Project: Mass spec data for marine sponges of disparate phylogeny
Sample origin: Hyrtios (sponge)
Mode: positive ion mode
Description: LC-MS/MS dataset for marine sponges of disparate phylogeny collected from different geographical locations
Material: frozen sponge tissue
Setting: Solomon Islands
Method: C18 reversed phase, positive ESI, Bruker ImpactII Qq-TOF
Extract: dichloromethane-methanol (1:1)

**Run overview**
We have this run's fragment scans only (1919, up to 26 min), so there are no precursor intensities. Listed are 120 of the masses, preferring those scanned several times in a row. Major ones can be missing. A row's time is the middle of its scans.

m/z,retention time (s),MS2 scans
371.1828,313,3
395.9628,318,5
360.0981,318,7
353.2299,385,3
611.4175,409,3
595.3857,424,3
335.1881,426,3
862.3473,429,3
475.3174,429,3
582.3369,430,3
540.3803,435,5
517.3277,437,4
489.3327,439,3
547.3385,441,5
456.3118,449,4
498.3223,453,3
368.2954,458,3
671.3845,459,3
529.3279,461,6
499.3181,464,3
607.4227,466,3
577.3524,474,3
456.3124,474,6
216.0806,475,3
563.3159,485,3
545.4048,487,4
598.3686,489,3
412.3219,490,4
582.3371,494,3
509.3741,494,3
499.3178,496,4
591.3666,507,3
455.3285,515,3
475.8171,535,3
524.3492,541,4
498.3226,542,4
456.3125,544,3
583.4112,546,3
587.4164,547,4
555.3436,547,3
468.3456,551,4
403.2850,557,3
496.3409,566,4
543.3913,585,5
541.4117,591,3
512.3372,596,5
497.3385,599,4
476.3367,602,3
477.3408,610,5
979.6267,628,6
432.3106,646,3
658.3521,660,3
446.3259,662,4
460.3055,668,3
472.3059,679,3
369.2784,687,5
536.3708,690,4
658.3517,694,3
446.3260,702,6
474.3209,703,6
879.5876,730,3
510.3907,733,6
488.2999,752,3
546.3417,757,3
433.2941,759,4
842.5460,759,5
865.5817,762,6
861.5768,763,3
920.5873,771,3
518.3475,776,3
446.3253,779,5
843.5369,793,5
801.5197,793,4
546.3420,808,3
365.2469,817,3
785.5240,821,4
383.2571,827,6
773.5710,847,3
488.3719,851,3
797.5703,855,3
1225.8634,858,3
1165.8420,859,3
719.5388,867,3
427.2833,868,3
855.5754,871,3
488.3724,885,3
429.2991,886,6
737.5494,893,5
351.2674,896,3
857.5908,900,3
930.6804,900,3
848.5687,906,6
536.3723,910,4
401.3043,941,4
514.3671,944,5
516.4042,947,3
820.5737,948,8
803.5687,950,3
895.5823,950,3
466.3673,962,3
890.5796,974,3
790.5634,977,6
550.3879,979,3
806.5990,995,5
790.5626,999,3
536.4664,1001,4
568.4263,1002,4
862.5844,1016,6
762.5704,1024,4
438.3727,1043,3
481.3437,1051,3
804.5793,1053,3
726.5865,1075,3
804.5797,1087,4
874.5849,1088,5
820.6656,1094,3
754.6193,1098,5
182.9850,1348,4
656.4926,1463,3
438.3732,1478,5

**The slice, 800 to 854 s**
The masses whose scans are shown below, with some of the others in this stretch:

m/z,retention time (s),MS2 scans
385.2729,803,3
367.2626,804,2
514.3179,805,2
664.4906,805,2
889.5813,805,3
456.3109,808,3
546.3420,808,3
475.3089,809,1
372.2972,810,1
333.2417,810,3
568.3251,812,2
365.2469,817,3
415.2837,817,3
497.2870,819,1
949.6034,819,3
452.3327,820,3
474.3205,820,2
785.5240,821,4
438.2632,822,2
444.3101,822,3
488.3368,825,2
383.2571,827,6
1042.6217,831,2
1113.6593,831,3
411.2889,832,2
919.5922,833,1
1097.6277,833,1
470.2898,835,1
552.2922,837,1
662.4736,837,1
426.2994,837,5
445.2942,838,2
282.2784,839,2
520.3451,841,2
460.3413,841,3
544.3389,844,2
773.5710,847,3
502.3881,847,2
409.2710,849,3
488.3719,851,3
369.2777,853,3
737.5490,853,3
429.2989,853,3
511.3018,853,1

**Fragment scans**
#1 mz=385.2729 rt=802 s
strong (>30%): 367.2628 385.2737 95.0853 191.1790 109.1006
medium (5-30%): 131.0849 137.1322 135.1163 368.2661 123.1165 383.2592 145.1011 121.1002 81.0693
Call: Composition C25H37O3+; not identified further.
Assigned peaks:
81.0693: C6H9+
95.0853: C7H11+
109.1006: C8H13+
121.1002: C9H13+
123.1165: C9H15+
131.0849: C10H11+
135.1163: C10H15+
137.1322: C10H17+
145.1011: C11H13+
367.2628: C25H35O2+
385.2737: precursor

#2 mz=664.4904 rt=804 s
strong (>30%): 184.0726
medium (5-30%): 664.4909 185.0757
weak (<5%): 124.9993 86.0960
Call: [M+H]+ of PC 27:0, C35H70NO8P (rule-based lipid annotation).
Assigned peaks:
184.0726: C5H15NO4P+
664.4909: precursor

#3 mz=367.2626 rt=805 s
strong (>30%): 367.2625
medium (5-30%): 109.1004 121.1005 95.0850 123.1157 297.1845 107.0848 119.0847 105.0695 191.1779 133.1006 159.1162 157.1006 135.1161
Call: Composition C25H35O2+; not identified further.
Assigned peaks:
95.0850: C7H11+
105.0695: C8H9+
107.0848: C8H11+
109.1004: C8H13+
119.0847: C9H11+
121.1005: C9H13+
123.1157: C9H15+
133.1006: C10H13+
135.1161: C10H15+
157.1006: C12H13+
159.1162: C12H15+
297.1845: C20H25O2+
367.2625: precursor

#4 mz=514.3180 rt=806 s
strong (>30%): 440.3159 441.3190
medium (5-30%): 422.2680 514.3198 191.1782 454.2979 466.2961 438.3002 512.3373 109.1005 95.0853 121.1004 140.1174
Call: Neutral losses: C2H2O3 to 440.3159. Fragments with one fitting formula: 140.1174 C7H14N3+, 121.1004 C9H13+, 109.1005 C8H13+, 95.0853 C7H11+. Ranked ion formulas (unconfirmed): C27H48NO6S+, score 0.21. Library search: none.

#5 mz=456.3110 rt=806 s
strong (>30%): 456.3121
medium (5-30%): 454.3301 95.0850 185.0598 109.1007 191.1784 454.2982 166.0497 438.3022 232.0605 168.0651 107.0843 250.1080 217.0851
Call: Best ion formula, uncertain: C28H42NO4+.
Assigned peaks:
95.0850: C7H11+
109.1007: C8H13+
166.0497: C8H8NO3+
168.0651: C8H10NO3+
185.0598: C12H9O2+
217.0851: C13H13O3+
232.0605: C12H10NO4+
250.1080: C13H16NO4+
456.3121: precursor

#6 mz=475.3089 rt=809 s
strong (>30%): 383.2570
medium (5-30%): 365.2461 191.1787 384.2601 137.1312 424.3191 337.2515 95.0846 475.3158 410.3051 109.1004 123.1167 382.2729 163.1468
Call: Fragments with one fitting formula: 163.1468 C12H19+, 123.1167 C9H15+, 109.1004 C8H13+, 95.0846 C7H11+. Formula: undetermined. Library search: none.

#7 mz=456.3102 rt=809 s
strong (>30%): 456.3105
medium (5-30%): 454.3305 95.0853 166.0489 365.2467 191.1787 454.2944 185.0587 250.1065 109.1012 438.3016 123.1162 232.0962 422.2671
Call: Best ion formula, uncertain: C28H42NO4+.
Assigned peaks:
95.0853: C7H11+
109.1012: C8H13+
123.1162: C9H15+
166.0489: C8H8NO3+
185.0587: C12H9O2+
232.0962: C13H14NO3+
250.1065: C13H16NO4+
365.2467: C25H33O2+
422.2671: C27H36NO3+
438.3016: C28H40NO3+
456.3105: precursor

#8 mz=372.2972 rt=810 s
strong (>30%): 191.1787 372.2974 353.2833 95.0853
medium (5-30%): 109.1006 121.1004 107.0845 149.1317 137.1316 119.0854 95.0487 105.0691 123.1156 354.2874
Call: Fragments with one fitting formula: 149.1317 C11H17+, 137.1316 C10H17+, 123.1156 C9H15+, 121.1004 C9H13+, 119.0854 C9H11+, 109.1006 C8H13+, 107.0845 C8H11+, 105.0691 C8H9+, 95.0853 C7H11+. Formula: undetermined. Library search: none.

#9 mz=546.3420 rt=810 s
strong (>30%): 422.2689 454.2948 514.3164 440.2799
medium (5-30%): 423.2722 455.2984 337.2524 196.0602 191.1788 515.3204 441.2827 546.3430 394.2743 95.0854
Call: Composition C31H48NO7+; not identified further.
Assigned peaks:
95.0854: C7H11+
196.0602: C9H10NO4+
337.2524: C24H33O+
394.2743: C26H36NO2+
440.2799: C27H38NO4+
454.2948: C28H40NO4+
514.3164: C30H44NO6+
546.3430: precursor

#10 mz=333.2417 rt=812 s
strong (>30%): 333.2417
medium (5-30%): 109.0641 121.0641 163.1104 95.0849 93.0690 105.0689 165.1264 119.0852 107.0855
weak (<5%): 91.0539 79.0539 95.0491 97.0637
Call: C21H33O3+; most likely C21H32O3 as [M+H]+. No structure assigned.
Assigned peaks:
79.0539: C6H7+
91.0539: C7H7+
93.0690: C7H9+
95.0491: C6H7O+
95.0849: C7H11+
97.0637: C6H9O+
105.0689: C8H9+
107.0855: C8H11+
109.0641: C7H9O+
119.0852: C9H11+
121.0641: C8H9O+
163.1104: C11H15O+
165.1264: C11H17O+
333.2417: precursor

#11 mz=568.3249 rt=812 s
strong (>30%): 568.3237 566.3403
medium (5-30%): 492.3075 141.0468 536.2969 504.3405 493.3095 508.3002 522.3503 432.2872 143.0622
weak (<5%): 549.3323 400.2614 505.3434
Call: Composition C31H47NNaO7+; not identified further. Another ion of the same compound would help confirm this.

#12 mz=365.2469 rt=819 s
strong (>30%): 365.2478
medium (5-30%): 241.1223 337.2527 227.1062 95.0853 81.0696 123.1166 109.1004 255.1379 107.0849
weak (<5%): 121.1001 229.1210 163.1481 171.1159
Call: Composition C25H33O2+; not identified further.
Assigned peaks:
81.0696: C6H9+
95.0853: C7H11+
107.0849: C8H11+
109.1004: C8H13+
121.1001: C9H13+
123.1166: C9H15+
163.1481: C12H19+
171.1159: C13H15+
227.1062: C15H15O2+
229.1210: C15H17O2+
241.1223: C16H17O2+
255.1379: C17H19O2+
337.2527: C24H33O+
365.2478: precursor

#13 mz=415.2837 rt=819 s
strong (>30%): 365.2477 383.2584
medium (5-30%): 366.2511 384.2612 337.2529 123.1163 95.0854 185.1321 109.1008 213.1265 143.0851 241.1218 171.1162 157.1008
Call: Composition C26H39O4+; not identified further.
Assigned peaks:
95.0854: C7H11+
109.1008: C8H13+
123.1163: C9H15+
143.0851: C11H11+
157.1008: C12H13+
171.1162: C13H15+
185.1321: C14H17+
213.1265: C15H17O+
241.1218: C16H17O2+
337.2529: C24H33O+
365.2477: C25H33O2+
383.2584: C25H35O3+

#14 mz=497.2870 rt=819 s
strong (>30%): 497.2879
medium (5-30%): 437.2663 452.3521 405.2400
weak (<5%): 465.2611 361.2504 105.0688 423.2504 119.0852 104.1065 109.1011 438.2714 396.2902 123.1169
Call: Best ion formula, uncertain: C28H42NaO6+.
Assigned peaks:
105.0688: C8H9+
109.1011: C8H13+
119.0852: C9H11+
123.1169: C9H15+
437.2663: C26H38NaO4+
465.2611: C27H38NaO5+
497.2879: precursor

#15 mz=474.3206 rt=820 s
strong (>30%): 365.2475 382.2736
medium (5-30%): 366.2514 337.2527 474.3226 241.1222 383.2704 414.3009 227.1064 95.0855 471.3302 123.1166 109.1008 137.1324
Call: Composition C28H44NO5+; not identified further.
Assigned peaks:
95.0855: C7H11+
109.1008: C8H13+
123.1166: C9H15+
137.1324: C10H17+
227.1064: C15H15O2+
241.1222: C16H17O2+
337.2527: C24H33O+
365.2475: C25H33O2+
382.2736: C25H36NO2+
414.3009: C26H40NO3+
474.3226: precursor

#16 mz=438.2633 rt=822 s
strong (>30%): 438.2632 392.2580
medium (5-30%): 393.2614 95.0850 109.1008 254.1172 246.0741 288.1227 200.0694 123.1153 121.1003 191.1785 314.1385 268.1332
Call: Composition C27H36NO4+; not identified further. May be an in-source fragment.
Assigned peaks:
95.0850: C7H11+
109.1008: C8H13+
121.1003: C9H13+
200.0694: C12H10NO2+
246.0741: C13H12NO4+
254.1172: C16H16NO2+
268.1332: C17H18NO2+
288.1227: C16H18NO4+
314.1385: C18H20NO4+
392.2580: C26H34NO2+
438.2632: precursor

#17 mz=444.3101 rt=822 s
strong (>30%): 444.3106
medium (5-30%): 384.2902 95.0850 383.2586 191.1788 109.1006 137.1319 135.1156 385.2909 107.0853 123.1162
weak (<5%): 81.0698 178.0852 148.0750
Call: Composition C27H42NO4+; not identified further.
Assigned peaks:
81.0698: C6H9+
95.0850: C7H11+
107.0853: C8H11+
109.1006: C8H13+
123.1162: C9H15+
135.1156: C10H15+
137.1319: C10H17+
148.0750: C9H10NO+
178.0852: C10H12NO2+
383.2586: C25H35O3+
384.2902: C25H38NO2+
444.3106: precursor

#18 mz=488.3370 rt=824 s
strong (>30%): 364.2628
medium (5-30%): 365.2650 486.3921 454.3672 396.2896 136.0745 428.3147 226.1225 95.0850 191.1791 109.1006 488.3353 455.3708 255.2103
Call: C29H46NO5+; most likely C29H45NO5 as [M+H]+. No structure assigned.

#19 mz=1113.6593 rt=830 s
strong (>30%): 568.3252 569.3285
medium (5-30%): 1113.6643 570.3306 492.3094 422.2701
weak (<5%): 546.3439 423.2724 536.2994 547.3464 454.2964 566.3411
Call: Best ion formula, uncertain: C62H94N2NaO14+. Another ion of the same compound would help confirm this. Some main peaks are unassigned, so the spectrum may be mixed.

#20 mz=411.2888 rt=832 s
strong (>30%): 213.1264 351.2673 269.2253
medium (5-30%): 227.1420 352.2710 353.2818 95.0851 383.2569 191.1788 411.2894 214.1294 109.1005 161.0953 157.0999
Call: Composition C27H39O3+; not identified further.
Assigned peaks:
95.0851: C7H11+
109.1005: C8H13+
157.0999: C12H13+
161.0953: C11H13O+
213.1264: C15H17O+
227.1420: C16H19O+
269.2253: C20H29+
351.2673: C25H35O+
353.2818: C25H37O+
383.2569: C25H35O3+
411.2894: precursor

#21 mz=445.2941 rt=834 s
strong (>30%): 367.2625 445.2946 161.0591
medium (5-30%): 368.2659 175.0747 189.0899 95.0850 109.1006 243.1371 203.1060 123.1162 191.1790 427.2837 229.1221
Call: Composition C27H41O5+; not identified further.
Assigned peaks:
95.0850: C7H11+
109.1006: C8H13+
123.1162: C9H15+
161.0591: C10H9O2+
175.0747: C11H11O2+
189.0899: C12H13O2+
203.1060: C13H15O2+
229.1221: C15H17O2+
243.1371: C16H19O2+
367.2625: C25H35O2+
427.2837: C27H39O4+
445.2946: precursor

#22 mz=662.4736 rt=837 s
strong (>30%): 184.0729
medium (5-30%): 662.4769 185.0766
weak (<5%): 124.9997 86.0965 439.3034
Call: PC 27:1, C35H68NO8P, [M+H]+; phosphatidylcholine by its class-specific fragments.
Assigned peaks:
184.0729: C5H15NO4P+
662.4769: precursor

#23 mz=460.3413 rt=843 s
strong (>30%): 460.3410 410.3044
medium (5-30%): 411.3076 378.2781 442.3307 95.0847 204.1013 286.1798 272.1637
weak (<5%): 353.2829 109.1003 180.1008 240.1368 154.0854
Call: Composition C28H46NO4+; not identified further. Likely class: Steroids and steroid derivatives.
Assigned peaks:
95.0847: C7H11+
109.1003: C8H13+
154.0854: C8H12NO2+
180.1008: C10H14NO2+
204.1013: C12H14NO2+
240.1368: C16H18NO+
272.1637: C17H22NO2+
286.1798: C18H24NO2+
353.2829: C25H37O+
378.2781: C26H36NO+
410.3044: C27H40NO2+
442.3307: C28H44NO3+
460.3410: precursor

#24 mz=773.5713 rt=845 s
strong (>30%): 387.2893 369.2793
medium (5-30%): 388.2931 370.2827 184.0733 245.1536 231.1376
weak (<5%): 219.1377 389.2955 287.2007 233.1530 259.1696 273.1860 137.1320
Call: Composition C50H77O6+; not identified further.
Assigned peaks:
231.1376: C15H19O2+
245.1536: C16H21O2+
369.2793: C25H37O2+
387.2893: C25H39O3+

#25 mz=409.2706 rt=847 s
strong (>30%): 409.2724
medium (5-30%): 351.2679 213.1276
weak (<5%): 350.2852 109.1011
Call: C25H38NaO3+; most likely C25H38O3 as [M+Na]+. No structure assigned. Another ion of the same compound would help confirm this.
Assigned peaks:
109.1011: C8H13+
213.1276: C15H17O+
351.2679: C25H35O+
409.2724: precursor

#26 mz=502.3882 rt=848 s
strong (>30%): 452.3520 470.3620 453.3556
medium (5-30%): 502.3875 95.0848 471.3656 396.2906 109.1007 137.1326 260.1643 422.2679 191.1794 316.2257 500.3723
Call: Composition C31H52NO4+; not identified further.
Assigned peaks:
95.0848: C7H11+
109.1007: C8H13+
137.1326: C10H17+
260.1643: C16H22NO2+
316.2257: C20H30NO2+
452.3520: C30H46NO2+
470.3620: C30H48NO3+
502.3875: precursor

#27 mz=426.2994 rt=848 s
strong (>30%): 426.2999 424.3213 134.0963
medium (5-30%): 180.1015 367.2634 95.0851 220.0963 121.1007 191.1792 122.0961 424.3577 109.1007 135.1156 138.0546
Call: Best ion formula, uncertain: C27H40NO3+.
Assigned peaks:
95.0851: C7H11+
109.1007: C8H13+
121.1007: C9H13+
122.0961: C8H12N+
134.0963: C9H12N+
135.1156: C10H15+
138.0546: C7H8NO2+
180.1015: C10H14NO2+
220.0963: C12H14NO3+
367.2634: C25H35O2+
426.2999: precursor

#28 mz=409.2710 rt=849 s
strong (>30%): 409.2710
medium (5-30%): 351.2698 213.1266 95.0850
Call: Best ion formula, uncertain: C25H38NaO3+.
Assigned peaks:
95.0850: C7H11+
213.1266: C15H17O+
409.2710: precursor
Ranked candidates for C25H38O3 [M+Na]+:
CC1(C)CCCC2(C)C1CCC1(C)C2CC(O)C2(C)C3COC(=O)C3=CCC12, p=0.14
Sesterstatin 4, CC1(C)CCCC2(C)C1CCC1(C)C2CC(O)C2(C)c3cocc3C(O)CC12, p=0.04
Asperterpenoid A, CC(C)C1CCC2(C)CCC3(CO)CC4=C(C(=O)O)CCC4C4(C)CC4C3C12, p=0.04
something else, p=0.78

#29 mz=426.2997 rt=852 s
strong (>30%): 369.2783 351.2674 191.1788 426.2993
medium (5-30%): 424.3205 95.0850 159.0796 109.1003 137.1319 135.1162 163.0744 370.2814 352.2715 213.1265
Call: Best ion formula, uncertain: C27H40NO3+.
Assigned peaks:
95.0850: C7H11+
109.1003: C8H13+
135.1162: C10H15+
137.1319: C10H17+
159.0796: C11H11O+
163.0744: C10H11O2+
213.1265: C15H17O+
351.2674: C25H35O+
369.2783: C25H37O2+
426.2993: precursor

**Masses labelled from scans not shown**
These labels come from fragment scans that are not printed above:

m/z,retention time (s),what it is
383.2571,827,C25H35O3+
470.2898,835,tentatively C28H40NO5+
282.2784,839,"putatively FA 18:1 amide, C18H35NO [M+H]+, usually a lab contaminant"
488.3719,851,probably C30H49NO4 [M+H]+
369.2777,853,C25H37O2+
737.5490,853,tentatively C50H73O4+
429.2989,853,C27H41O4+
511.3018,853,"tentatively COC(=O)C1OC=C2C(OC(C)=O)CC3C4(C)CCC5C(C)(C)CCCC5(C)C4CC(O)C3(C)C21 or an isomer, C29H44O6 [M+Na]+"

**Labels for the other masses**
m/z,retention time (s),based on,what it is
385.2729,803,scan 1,C25H37O3+
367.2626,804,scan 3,C25H35O2+
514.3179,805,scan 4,unknown
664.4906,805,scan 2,"PC 27:0, C35H70NO8P [M+H]+"
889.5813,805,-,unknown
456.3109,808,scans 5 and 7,tentatively C28H42NO4+
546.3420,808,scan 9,C31H48NO7+
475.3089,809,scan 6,unknown
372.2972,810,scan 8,unknown
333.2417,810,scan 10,probably C21H32O3 [M+H]+
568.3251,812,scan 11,probably C31H47NNaO7+
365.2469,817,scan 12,C25H33O2+
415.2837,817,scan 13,C26H39O4+
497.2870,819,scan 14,tentatively C28H42NaO6+
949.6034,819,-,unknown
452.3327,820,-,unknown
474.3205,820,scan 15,C28H44NO5+
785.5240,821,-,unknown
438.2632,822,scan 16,C27H36NO4+
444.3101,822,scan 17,C27H42NO4+
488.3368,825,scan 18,probably C29H45NO5 [M+H]+
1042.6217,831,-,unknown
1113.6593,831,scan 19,tentatively C62H94N2NaO14+ (the spectrum may be mixed)
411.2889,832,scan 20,C27H39O3+
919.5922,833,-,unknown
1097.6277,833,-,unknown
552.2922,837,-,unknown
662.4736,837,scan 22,"PC 27:1, C35H68NO8P [M+H]+"
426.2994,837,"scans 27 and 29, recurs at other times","tentatively C27H40NO3+ (perhaps background, or a peak's tail)"
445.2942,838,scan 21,C27H41O5+
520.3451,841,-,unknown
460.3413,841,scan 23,C28H46NO4+
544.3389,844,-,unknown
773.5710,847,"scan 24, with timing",probably [2M+H]+ of the molecule that gives 409.2710 (C25H38O3)
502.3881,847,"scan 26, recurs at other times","C31H52NO4+ (perhaps background, or a peak's tail)"
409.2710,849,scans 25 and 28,probably C25H38O3 [M+Na]+

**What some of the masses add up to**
- At 849 s, 2 masses probably come from one molecule, C25H38O3: 409.2710 [M+Na]+ and 773.5710 [2M+H]+.